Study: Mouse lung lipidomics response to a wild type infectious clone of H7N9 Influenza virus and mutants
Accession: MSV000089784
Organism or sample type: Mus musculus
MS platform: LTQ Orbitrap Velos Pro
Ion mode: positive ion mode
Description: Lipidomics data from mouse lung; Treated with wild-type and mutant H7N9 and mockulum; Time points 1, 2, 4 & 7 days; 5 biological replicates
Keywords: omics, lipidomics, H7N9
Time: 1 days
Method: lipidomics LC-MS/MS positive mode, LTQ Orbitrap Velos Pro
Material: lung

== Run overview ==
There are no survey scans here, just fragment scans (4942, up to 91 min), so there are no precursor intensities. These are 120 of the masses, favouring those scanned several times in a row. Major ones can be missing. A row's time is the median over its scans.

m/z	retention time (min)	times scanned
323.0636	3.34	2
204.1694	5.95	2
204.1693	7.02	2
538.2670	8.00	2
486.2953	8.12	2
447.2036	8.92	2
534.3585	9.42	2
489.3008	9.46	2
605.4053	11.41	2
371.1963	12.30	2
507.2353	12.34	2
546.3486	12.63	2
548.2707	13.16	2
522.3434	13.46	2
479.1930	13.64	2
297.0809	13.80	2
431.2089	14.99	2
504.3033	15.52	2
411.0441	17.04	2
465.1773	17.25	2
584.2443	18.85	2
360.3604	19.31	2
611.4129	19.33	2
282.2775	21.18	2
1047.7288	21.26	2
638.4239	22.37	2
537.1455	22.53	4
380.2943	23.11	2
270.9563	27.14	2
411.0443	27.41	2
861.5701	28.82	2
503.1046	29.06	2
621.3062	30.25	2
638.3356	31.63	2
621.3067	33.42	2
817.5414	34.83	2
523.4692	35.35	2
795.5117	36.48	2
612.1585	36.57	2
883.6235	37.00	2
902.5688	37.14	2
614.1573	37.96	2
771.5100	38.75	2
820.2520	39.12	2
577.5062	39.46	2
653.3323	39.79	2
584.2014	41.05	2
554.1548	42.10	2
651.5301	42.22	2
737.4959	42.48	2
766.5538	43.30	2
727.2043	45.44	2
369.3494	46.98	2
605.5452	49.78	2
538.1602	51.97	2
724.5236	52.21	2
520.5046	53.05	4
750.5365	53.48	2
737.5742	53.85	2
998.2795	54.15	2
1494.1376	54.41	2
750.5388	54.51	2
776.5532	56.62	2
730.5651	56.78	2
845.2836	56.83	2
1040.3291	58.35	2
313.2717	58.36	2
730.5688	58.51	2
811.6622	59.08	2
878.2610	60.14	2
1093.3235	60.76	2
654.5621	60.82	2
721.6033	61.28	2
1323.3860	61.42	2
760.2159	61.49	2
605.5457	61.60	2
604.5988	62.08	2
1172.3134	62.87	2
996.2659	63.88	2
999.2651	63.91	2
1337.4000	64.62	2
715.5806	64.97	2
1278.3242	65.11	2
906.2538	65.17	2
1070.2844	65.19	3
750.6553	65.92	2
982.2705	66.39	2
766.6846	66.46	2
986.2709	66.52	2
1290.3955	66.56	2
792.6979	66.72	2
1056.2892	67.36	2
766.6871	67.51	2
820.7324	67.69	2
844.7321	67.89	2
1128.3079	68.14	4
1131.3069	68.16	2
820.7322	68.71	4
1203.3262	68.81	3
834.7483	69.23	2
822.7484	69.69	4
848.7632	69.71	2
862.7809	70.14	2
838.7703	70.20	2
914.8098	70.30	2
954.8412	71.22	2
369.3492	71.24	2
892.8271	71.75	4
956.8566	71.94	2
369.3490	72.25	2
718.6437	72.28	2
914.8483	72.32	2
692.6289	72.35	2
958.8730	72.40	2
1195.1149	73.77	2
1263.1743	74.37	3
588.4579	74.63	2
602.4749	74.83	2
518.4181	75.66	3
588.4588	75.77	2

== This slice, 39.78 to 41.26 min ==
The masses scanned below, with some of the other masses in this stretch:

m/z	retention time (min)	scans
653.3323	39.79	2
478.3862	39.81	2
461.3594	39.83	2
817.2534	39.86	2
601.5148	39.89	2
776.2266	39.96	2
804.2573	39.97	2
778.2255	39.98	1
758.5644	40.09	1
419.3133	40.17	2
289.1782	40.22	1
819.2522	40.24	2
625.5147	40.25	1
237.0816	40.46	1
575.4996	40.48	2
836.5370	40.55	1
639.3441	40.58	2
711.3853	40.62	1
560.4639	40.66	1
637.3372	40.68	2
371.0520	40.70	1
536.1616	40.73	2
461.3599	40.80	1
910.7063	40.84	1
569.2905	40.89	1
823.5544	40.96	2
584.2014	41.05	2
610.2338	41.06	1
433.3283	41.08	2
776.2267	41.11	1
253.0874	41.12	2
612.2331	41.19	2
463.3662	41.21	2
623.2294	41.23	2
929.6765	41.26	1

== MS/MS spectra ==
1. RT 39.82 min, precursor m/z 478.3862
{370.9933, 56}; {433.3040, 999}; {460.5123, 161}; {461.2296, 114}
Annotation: Ion formula probably C29H52NO4+. Much of the strong signal is not assigned to this ion.

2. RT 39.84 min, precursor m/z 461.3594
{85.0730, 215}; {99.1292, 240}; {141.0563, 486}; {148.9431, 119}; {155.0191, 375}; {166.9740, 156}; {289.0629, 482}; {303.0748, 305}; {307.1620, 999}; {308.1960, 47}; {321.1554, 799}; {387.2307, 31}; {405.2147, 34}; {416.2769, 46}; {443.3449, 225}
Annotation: The ion is C29H49O4+. A better scan would help confirm this. Much of the strong signal is not assigned to this ion.

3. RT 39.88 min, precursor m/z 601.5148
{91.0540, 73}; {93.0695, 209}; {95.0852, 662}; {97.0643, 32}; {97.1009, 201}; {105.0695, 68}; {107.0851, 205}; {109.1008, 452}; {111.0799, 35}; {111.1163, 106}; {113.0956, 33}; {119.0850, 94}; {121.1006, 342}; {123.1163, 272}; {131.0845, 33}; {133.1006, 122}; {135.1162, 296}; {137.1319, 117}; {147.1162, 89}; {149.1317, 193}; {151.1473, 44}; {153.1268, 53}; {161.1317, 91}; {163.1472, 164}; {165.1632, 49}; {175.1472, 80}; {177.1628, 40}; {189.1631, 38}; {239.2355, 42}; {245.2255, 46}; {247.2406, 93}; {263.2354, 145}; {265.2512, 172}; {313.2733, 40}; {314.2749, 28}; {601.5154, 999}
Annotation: Likely formula C39H70O5 ([M+H-H2O]+, ion C39H69O4+).
Annotated peaks: 91.0540 = C7H7+; 93.0695 = C7H9+; 95.0852 = C7H11+; 97.0643 = C6H9O+; 97.1009 = C7H13+; 105.0695 = C8H9+; 107.0851 = C8H11+; 109.1008 = C8H13+; 111.0799 = C7H11O+; 111.1163 = C8H15+; 113.0956 = C7H13O+; 119.0850 = C9H11+; 121.1006 = C9H13+; 123.1163 = C9H15+; 131.0845 = C10H11+; 133.1006 = C10H13+; 135.1162 = C10H15+; 137.1319 = C10H17+; 147.1162 = C11H15+; 149.1317 = C11H17+; 151.1473 = C11H19+; 153.1268 = C10H17O+; 161.1317 = C12H17+; 163.1472 = C12H19+; 165.1632 = C12H21+; 175.1472 = C13H19+; 177.1628 = C13H21+; 189.1631 = C14H21+; 239.2355 = C16H31O+; 245.2255 = C18H29+; 247.2406 = C18H31+; 263.2354 = C18H31O+; 265.2512 = C18H33O+; 313.2733 = C19H37O3+; 601.5154 = C39H69O4+ precursor

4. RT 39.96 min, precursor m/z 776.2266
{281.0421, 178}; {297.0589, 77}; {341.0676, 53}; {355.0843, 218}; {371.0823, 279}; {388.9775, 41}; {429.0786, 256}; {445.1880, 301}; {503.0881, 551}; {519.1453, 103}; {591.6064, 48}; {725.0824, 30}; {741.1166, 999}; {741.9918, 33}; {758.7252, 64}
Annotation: Reads as siloxane background ion. A better scan would help confirm this.

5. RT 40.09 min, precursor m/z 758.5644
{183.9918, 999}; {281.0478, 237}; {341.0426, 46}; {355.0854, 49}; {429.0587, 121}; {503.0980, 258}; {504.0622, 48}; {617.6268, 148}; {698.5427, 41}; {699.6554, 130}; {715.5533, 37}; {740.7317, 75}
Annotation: Ion formula probably C42H81NO8P+.
Annotated peaks: 183.9918 = C7H5O4P+•; 698.5427 = C40H77NO6P+ (C2H4O2 lost)

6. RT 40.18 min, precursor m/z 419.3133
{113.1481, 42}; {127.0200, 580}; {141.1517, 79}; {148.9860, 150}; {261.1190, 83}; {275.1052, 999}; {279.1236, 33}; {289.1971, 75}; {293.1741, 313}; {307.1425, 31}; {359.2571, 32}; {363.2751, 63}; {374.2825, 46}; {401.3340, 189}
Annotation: Ion formula probably C26H43O4+. A better scan would help confirm this. Much of the strong signal is not assigned to this ion.

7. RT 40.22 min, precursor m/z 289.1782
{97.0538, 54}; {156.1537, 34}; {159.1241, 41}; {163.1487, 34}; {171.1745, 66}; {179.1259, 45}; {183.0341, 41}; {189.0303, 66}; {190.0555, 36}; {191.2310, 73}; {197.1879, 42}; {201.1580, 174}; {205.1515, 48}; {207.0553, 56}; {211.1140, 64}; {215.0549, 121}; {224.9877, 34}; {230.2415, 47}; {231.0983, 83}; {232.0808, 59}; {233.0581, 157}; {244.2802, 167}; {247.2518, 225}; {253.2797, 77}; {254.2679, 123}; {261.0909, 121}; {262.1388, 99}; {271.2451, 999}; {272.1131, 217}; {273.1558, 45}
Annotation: The ion is C18H25O3+. A better scan would help confirm this. Much of the strong signal is not assigned to this ion.

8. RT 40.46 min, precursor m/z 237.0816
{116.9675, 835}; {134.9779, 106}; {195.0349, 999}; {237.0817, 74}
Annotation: Reads as inorganic or metal-containing ion.

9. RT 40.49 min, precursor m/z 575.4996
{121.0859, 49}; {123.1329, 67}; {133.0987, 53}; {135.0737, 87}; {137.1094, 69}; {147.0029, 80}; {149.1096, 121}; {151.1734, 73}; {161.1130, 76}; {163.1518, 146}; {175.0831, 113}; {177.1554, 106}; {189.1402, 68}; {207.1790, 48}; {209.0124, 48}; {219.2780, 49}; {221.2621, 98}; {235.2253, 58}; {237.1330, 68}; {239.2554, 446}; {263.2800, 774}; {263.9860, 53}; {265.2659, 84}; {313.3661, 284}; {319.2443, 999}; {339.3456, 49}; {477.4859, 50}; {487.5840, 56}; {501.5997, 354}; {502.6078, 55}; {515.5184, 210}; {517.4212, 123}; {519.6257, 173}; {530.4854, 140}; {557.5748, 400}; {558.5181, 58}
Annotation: The ion is C37H67O4+. A better scan would help confirm this. Much of the strong signal is not assigned to this ion.

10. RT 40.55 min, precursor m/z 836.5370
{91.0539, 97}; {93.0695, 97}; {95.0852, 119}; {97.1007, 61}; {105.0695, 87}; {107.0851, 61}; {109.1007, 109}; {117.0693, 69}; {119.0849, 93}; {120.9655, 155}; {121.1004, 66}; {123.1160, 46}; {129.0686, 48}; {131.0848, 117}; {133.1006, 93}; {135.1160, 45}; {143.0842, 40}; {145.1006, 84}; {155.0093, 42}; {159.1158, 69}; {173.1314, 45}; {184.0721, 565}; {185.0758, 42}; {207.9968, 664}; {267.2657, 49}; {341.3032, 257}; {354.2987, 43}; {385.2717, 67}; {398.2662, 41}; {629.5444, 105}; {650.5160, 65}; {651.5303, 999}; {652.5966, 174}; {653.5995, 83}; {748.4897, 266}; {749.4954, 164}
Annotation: The ion is C46H79NO10P+. Class: Glycerophospholipids.
Annotated peaks: 91.0539 = C7H7+; 93.0695 = C7H9+; 95.0852 = C7H11+; 97.1007 = C7H13+; 105.0695 = C8H9+; 107.0851 = C8H11+; 109.1007 = C8H13+; 117.0693 = C9H9+; 119.0849 = C9H11+; 121.1004 = C9H13+; 123.1160 = C9H15+; 129.0686 = C10H9+; 131.0848 = C10H11+; 133.1006 = C10H13+; 135.1160 = C10H15+; 143.0842 = C11H11+; 145.1006 = C11H13+; 155.0093 = C3H8O5P+; 159.1158 = C12H15+; 173.1314 = C13H17+; 184.0721 = C5H15NO4P+; 267.2657 = C18H35O+; 341.3032 = C21H41O3+; 354.2987 = C21H40NO3+; 385.2717 = C25H37O3+; 629.5444 = C41H73O4+; 652.5966 = C44H78NO2+ (C2HO8P lost); 748.4897 = C42H71NO8P+ (C4H8O2 lost)

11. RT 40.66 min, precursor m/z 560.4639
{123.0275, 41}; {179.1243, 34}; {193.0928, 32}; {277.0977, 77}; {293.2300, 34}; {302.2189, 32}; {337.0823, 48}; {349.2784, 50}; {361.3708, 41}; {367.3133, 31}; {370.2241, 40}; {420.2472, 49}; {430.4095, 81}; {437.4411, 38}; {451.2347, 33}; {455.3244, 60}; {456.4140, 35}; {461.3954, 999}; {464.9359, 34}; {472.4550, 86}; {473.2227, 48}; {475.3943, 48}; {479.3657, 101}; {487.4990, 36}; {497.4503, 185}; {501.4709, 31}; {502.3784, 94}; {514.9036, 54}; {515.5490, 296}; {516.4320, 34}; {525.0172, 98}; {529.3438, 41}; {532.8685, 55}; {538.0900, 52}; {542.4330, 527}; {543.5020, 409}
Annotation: Ion formula probably C35H62NO4+. A better scan would help confirm this.

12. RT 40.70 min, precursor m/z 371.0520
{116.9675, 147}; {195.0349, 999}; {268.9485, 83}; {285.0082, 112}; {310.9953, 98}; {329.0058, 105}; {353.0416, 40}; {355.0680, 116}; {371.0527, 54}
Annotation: Reads as metal adduct ion. A better scan would help confirm this.

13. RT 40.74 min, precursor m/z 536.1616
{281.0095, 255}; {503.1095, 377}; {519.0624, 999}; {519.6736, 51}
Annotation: Reads as siloxane background ion. A better scan would help confirm this.

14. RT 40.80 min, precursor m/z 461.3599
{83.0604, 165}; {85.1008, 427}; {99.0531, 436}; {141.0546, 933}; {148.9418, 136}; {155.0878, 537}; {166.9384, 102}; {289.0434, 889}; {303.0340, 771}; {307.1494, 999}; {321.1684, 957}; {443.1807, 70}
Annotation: Ion formula probably C29H49O4+. This ion alone may not settle the call. Much of the strong signal is not assigned to this ion.

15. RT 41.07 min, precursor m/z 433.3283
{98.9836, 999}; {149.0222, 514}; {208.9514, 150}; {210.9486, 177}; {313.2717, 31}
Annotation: Ion formula probably C27H45O4+. Much of the strong signal is not assigned to this ion.

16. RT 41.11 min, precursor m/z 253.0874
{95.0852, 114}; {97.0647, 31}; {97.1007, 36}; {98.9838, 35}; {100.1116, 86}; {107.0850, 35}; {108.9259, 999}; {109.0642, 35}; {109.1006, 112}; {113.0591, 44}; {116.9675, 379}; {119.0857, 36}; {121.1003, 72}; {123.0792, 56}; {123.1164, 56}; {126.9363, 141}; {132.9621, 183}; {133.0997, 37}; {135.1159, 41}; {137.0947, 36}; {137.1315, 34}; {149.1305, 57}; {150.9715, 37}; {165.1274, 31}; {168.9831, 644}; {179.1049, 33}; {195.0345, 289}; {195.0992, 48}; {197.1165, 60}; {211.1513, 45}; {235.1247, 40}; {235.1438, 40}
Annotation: Fragments with one fitting formula: 123.1164 C9H15+, 121.1003 C9H13+, 109.1006 C8H13+, 95.0852 C7H11+. No formula scored well. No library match.

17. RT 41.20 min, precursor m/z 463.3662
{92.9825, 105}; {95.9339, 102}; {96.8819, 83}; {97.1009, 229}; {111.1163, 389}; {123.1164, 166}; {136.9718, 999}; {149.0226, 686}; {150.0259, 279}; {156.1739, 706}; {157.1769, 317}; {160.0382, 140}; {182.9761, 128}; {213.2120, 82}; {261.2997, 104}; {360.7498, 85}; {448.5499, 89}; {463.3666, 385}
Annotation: Fragments with one fitting formula: 156.1739 C10H22N+, 123.1164 C9H15+, 111.1163 C8H15+, 97.1009 C7H13+. No formula scored well. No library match.

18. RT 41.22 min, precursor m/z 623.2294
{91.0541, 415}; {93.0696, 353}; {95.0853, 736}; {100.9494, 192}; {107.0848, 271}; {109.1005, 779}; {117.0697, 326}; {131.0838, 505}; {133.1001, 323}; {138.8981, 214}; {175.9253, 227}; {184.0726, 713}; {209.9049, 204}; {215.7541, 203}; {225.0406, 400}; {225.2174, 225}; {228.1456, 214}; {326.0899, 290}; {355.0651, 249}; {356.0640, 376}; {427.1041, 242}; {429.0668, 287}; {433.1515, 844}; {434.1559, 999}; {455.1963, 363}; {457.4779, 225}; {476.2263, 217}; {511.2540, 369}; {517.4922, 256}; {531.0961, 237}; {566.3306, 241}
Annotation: Fragments with one fitting formula: 133.1001 C10H13+, 117.0697 C9H9+, 109.1005 C8H13+, 107.0848 C8H11+, 95.0853 C7H11+, 93.0696 C7H9+, 91.0541 C7H7+. Often a marker: 91.0541 (benzyl or tropylium); isomers are possible. No formula scored well. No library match.

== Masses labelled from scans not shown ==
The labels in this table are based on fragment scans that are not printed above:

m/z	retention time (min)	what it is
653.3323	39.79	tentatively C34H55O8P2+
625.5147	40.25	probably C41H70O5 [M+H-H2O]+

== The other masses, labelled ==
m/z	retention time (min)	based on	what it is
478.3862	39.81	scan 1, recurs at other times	tentatively C29H52NO4+ (the spectrum may be mixed) (perhaps background, or a peak's tail)
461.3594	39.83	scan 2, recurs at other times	probably C29H49O4+ (the spectrum may be mixed) (perhaps background, or a peak's tail)
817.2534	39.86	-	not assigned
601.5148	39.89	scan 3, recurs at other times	probably C39H70O5 [M+H-H2O]+ (perhaps background, or a peak's tail)
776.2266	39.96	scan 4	probably a siloxane background ion
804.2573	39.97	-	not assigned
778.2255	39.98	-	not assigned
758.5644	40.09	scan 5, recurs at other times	tentatively C42H81NO8P+ (perhaps background, or a peak's tail)
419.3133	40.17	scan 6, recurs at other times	tentatively C26H43O4+ (the spectrum may be mixed) (perhaps background, or a peak's tail)
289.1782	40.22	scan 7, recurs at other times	probably C18H25O3+ (the spectrum may be mixed) (perhaps background, or a peak's tail)
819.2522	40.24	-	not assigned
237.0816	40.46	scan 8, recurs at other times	probably an inorganic or metal-containing ion (perhaps background, or a peak's tail)
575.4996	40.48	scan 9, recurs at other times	probably C37H67O4+ (the spectrum may be mixed) (perhaps background, or a peak's tail)
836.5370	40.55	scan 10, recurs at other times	C46H79NO10P+ (perhaps background, or a peak's tail)
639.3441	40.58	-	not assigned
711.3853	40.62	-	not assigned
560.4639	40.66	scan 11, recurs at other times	tentatively C35H62NO4+ (perhaps background, or a peak's tail)
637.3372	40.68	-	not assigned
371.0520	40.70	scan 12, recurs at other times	probably a metal adduct ion (perhaps background, or a peak's tail)
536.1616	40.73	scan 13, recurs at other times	probably a siloxane background ion (perhaps background, or a peak's tail)
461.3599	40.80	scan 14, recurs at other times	tentatively C29H49O4+ (the spectrum may be mixed) (perhaps background, or a peak's tail)
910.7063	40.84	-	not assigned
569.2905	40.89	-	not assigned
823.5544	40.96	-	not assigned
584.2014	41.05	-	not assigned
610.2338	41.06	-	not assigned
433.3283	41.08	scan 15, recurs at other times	tentatively C27H45O4+ (the spectrum may be mixed) (perhaps background, or a peak's tail)
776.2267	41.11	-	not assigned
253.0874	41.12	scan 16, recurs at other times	not assigned (perhaps background, or a peak's tail)
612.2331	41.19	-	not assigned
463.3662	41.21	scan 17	not assigned
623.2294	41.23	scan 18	not assigned
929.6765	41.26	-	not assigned